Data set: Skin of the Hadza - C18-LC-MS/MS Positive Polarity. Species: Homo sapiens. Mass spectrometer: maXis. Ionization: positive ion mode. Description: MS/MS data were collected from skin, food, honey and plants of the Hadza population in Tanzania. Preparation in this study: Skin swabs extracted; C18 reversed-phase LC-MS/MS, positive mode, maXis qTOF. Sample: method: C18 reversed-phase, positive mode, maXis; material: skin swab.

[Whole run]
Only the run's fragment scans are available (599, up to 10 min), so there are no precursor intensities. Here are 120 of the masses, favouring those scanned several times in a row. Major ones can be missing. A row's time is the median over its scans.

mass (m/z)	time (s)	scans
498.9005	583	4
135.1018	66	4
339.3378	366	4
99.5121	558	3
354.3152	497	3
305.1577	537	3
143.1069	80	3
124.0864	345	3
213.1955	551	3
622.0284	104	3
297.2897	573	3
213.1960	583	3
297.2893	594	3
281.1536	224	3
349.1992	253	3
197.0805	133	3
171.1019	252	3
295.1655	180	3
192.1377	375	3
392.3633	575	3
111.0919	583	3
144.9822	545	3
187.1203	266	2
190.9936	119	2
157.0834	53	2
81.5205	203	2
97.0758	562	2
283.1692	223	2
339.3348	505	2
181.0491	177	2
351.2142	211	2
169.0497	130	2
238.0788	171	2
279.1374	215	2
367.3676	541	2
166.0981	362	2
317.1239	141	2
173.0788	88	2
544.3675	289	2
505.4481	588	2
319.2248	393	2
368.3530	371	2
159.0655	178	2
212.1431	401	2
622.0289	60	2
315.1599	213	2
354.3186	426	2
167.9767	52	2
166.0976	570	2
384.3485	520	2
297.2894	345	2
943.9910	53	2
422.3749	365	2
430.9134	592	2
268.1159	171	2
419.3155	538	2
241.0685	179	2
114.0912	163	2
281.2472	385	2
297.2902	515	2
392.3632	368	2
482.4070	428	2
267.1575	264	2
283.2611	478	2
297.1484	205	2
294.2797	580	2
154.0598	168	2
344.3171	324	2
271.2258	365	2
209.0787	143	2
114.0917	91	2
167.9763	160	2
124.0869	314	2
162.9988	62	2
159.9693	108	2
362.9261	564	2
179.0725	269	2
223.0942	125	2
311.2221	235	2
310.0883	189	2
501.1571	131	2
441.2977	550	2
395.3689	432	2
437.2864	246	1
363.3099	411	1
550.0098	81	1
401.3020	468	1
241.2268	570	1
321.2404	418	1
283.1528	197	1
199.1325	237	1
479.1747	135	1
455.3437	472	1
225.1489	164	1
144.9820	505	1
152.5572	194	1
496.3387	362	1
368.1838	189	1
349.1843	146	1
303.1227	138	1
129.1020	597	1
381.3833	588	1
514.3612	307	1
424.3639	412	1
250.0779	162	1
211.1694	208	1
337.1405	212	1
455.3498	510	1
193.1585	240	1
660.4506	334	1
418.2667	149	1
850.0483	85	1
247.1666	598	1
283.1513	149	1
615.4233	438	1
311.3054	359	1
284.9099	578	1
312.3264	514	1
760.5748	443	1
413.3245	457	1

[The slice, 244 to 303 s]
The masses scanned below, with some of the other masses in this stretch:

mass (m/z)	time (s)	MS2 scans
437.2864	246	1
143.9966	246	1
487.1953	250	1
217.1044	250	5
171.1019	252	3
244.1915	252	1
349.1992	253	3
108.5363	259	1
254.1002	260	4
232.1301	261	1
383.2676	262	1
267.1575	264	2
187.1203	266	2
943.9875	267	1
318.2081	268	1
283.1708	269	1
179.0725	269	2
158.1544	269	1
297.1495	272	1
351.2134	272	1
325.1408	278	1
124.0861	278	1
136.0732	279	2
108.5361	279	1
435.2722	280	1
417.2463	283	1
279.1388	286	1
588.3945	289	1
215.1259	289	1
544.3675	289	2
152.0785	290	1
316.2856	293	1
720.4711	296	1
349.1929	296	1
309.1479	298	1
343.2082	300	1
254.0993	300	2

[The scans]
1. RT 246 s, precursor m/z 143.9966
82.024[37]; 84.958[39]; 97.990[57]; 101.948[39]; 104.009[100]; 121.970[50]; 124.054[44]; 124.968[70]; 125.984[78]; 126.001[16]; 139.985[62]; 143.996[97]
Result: Likely inorganic or metal-containing ion. A better scan would help confirm this. Estimated probability 0.57.

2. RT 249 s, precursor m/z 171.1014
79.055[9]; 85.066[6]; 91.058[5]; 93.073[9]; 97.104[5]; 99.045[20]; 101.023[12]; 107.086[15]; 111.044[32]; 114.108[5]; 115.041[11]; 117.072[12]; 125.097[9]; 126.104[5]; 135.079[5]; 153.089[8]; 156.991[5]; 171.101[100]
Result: Ion formula C9H15O3+; adduct and structure open. A better scan would help confirm this.

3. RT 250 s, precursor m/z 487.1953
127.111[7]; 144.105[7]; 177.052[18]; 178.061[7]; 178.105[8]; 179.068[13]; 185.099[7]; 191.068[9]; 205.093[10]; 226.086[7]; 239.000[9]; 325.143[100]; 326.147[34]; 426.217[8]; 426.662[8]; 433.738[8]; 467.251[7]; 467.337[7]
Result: Best ion formula, uncertain: C24H32NaO9+. Estimated probability 0.79.
Peaks:
177.052 C8H10NaO3+
179.068 C8H12NaO3+
191.068 C9H12NaO3+
325.143 C18H22NaO4+ (loss of C6H10O5)

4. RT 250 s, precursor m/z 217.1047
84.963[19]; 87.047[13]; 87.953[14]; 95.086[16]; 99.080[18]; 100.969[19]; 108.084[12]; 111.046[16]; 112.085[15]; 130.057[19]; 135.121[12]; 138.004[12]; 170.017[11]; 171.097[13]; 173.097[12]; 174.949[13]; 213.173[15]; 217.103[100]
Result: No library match. Formula: undetermined.

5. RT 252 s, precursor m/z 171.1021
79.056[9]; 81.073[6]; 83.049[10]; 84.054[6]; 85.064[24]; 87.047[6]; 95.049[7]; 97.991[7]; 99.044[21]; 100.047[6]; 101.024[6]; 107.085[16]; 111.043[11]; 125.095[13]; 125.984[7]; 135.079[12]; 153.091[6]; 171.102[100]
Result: Ion formula C9H15O3+; adduct and structure open.

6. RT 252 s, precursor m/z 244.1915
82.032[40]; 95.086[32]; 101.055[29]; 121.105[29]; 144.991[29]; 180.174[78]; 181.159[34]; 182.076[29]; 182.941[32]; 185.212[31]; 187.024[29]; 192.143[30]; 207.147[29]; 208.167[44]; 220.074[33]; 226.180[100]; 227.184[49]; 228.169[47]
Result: Likely formula C13H25NO3 ([M+H]+, ion C13H26NO3+). Much of the strong signal is not assigned to this ion.

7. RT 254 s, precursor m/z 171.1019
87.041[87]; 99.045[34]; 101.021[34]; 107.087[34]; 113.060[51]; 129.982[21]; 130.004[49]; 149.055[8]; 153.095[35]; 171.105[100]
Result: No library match. Formula: undetermined. Neutral losses: CH2O2 + H2O to 107.087. Small ions: 107.087 C8H11+.

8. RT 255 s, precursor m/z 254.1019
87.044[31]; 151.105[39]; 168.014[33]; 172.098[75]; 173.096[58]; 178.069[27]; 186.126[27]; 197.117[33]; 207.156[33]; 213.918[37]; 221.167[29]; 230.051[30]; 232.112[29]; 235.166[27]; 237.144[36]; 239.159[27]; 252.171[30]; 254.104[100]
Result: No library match. Formula: undetermined. Small ions: 87.044 C4H7O2+.

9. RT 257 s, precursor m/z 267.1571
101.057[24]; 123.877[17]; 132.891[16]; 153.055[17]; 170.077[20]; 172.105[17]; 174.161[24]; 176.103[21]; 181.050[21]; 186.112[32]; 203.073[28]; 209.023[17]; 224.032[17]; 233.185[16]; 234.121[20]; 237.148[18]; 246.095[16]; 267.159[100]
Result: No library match. Formula: undetermined. Small ions: 174.161 C8H20N3O+.

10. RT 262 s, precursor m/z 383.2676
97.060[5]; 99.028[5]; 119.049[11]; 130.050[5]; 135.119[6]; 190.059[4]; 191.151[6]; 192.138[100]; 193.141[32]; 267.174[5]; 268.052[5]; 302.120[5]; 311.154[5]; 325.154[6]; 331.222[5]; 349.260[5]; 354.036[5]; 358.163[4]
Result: Best ion formula, uncertain: C24H35N2O2+. A better scan would help confirm this. Estimated probability 0.84.
Peaks:
119.049 C8H7O+
135.119 C10H15+
192.138 C12H18NO+ (loss of C12H17NO)
267.174 C19H23O+ (loss of C5H12N2O)

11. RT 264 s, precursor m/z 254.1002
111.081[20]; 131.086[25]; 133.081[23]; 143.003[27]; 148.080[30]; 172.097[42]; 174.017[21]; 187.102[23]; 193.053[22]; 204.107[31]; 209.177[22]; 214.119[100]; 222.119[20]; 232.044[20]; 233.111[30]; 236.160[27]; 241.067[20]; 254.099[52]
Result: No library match. Formula: undetermined.

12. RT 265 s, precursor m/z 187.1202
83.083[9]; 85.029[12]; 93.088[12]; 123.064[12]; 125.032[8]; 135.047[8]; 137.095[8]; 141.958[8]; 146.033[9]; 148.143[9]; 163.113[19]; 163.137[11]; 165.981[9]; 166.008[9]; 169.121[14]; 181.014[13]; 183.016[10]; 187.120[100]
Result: Best ion formula, uncertain: C10H16N2Na+. This ion alone may not settle the call.

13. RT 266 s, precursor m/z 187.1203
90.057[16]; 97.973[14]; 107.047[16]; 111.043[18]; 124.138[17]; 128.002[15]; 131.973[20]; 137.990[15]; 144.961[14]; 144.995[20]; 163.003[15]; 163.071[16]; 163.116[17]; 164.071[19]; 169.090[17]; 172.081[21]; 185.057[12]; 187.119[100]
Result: Best ion formula, uncertain: C10H16N2Na+. This ion alone may not settle the call. Much of the strong signal is not assigned to this ion.

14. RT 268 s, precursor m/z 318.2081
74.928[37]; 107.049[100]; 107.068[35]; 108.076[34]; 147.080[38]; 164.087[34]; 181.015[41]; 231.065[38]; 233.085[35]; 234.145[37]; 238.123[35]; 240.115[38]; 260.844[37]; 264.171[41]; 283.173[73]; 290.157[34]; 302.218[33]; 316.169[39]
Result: Best ion formula, uncertain: C19H28NO3+. Much of the strong signal is not assigned to this ion.

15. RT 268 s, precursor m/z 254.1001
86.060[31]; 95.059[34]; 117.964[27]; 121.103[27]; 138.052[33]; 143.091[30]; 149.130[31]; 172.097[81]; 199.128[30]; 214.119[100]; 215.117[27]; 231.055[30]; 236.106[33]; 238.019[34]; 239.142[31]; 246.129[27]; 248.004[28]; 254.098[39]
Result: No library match. Formula: undetermined. Small ions: 86.060 C4H8NO+.

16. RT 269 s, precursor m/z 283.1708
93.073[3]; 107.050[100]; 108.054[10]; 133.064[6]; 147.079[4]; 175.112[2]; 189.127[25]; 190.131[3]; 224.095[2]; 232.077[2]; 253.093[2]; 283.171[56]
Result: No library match. Formula candidates: C19H23O2+ 0.86. If right, neutral C19H22O2, [M+H]+. If C19H23O2+: assigned product ions: 189.127 C13H17O+, 133.064 C9H9O+, 107.050 C7H7O+.

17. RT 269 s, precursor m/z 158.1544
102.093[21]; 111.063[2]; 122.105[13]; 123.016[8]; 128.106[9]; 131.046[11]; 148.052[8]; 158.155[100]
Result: Likely formula C9H19NO ([M+H]+, ion C9H20NO+).

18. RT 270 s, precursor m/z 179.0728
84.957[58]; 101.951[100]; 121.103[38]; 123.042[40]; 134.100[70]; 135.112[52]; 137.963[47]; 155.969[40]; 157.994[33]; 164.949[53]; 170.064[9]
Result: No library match. Formula: undetermined.

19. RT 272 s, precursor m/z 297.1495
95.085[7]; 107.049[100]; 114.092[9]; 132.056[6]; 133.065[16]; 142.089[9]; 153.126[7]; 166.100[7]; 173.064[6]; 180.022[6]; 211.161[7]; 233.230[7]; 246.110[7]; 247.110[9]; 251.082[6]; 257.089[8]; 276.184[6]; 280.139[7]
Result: Likely formula C19H20O3 ([M+H]+, ion C19H21O3+). Estimated probability 0.87.
Peaks:
95.085 C7H11+
107.049 C7H7O+ (loss of C12H14O2)
133.065 C9H9O+ (loss of C10H12O2)
Structure candidates for C19H20O3 [M+H]+, most likely first:
0.21 Platyphyllenone, O=C(C=CCCc1ccc(O)cc1)CCc1ccc(O)cc1
0.79 other

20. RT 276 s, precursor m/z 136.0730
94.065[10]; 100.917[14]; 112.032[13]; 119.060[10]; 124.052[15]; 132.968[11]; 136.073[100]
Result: Best ion formula, uncertain: C6H11NNaO+. A better scan would help confirm this.

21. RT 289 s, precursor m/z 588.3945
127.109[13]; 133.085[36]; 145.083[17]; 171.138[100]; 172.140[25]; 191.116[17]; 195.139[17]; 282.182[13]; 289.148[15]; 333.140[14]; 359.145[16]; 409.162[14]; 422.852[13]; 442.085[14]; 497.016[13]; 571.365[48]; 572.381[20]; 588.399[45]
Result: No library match. Formula: undetermined. Neutral losses: NH3 to 571.365.

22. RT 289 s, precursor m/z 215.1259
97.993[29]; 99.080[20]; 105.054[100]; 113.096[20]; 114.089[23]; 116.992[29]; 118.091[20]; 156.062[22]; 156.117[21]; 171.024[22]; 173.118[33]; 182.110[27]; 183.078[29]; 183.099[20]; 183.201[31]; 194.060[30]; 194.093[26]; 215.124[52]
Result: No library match. Formula: undetermined. Neutral losses: CH4O to 183.099. Small ions: 105.054 C4H9O3+.

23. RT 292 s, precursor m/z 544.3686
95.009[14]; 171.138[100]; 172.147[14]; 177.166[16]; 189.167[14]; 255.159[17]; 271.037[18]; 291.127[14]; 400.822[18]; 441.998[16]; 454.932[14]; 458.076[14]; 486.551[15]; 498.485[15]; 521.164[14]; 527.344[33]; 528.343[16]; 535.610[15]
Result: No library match. Formula: undetermined. Neutral losses: NH3 to 527.344.

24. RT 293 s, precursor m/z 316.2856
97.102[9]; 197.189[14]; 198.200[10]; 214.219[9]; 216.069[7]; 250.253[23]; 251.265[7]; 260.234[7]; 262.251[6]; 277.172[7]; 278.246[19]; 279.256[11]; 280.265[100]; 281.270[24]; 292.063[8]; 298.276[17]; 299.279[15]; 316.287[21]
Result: Ion formula C18H38NO3+; adduct and structure open. Estimated probability 0.91.
Peaks:
97.102 C7H13+
250.253 C17H32N+
262.251 C18H32N+ (loss of 3 H2O)
280.265 C18H34NO+ (loss of 2 H2O)
298.276 C18H36NO2+ (loss of H2O)
316.287 precursor

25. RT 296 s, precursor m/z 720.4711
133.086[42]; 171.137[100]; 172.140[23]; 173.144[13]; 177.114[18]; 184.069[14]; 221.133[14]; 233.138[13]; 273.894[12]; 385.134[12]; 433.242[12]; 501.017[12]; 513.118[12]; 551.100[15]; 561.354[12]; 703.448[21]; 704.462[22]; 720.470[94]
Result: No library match. Formula: undetermined. Neutral losses: NH3 to 703.448.

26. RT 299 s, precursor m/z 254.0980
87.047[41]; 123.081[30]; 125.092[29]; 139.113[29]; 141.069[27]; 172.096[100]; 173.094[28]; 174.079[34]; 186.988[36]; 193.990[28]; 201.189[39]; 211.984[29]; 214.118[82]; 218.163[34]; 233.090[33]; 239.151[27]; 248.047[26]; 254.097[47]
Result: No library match. Formula: undetermined. Small ions: 139.113 C9H15O+.

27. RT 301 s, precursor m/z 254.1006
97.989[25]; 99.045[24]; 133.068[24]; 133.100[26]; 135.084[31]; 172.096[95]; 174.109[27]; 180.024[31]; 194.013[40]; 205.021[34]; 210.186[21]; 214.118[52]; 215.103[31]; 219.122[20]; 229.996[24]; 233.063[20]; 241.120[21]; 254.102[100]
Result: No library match. Formula: undetermined.

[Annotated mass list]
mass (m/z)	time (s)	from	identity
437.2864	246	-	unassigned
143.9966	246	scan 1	probably an inorganic or metal-containing ion
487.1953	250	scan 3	tentatively C24H32NaO9+
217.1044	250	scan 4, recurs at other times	unassigned (perhaps background, or a peak's tail)
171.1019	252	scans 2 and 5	probably C9H15O3+
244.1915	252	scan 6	probably C13H25NO3 [M+H]+ (the spectrum may be mixed)
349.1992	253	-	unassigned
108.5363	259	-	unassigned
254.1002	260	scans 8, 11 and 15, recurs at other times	unassigned (perhaps background, or a peak's tail)
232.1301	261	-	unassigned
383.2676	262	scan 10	tentatively C24H35N2O2+
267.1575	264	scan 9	unassigned
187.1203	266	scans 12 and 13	tentatively C10H16N2Na+
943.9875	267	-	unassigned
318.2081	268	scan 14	tentatively C19H28NO3+ (the spectrum may be mixed)
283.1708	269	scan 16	unassigned
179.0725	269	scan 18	unassigned
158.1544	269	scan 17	probably C9H19NO [M+H]+
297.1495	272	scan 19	probably C19H20O3 [M+H]+
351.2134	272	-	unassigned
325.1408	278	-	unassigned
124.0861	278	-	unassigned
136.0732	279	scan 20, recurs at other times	tentatively C6H11NNaO+ (perhaps background, or a peak's tail)
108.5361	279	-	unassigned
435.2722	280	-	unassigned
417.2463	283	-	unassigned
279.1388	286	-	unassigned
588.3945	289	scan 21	unassigned
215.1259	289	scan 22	unassigned
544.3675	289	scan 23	unassigned
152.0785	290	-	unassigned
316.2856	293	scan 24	C18H38NO3+
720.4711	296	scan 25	unassigned
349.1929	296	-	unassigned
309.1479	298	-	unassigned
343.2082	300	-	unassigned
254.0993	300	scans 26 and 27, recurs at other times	unassigned (perhaps background, or a peak's tail)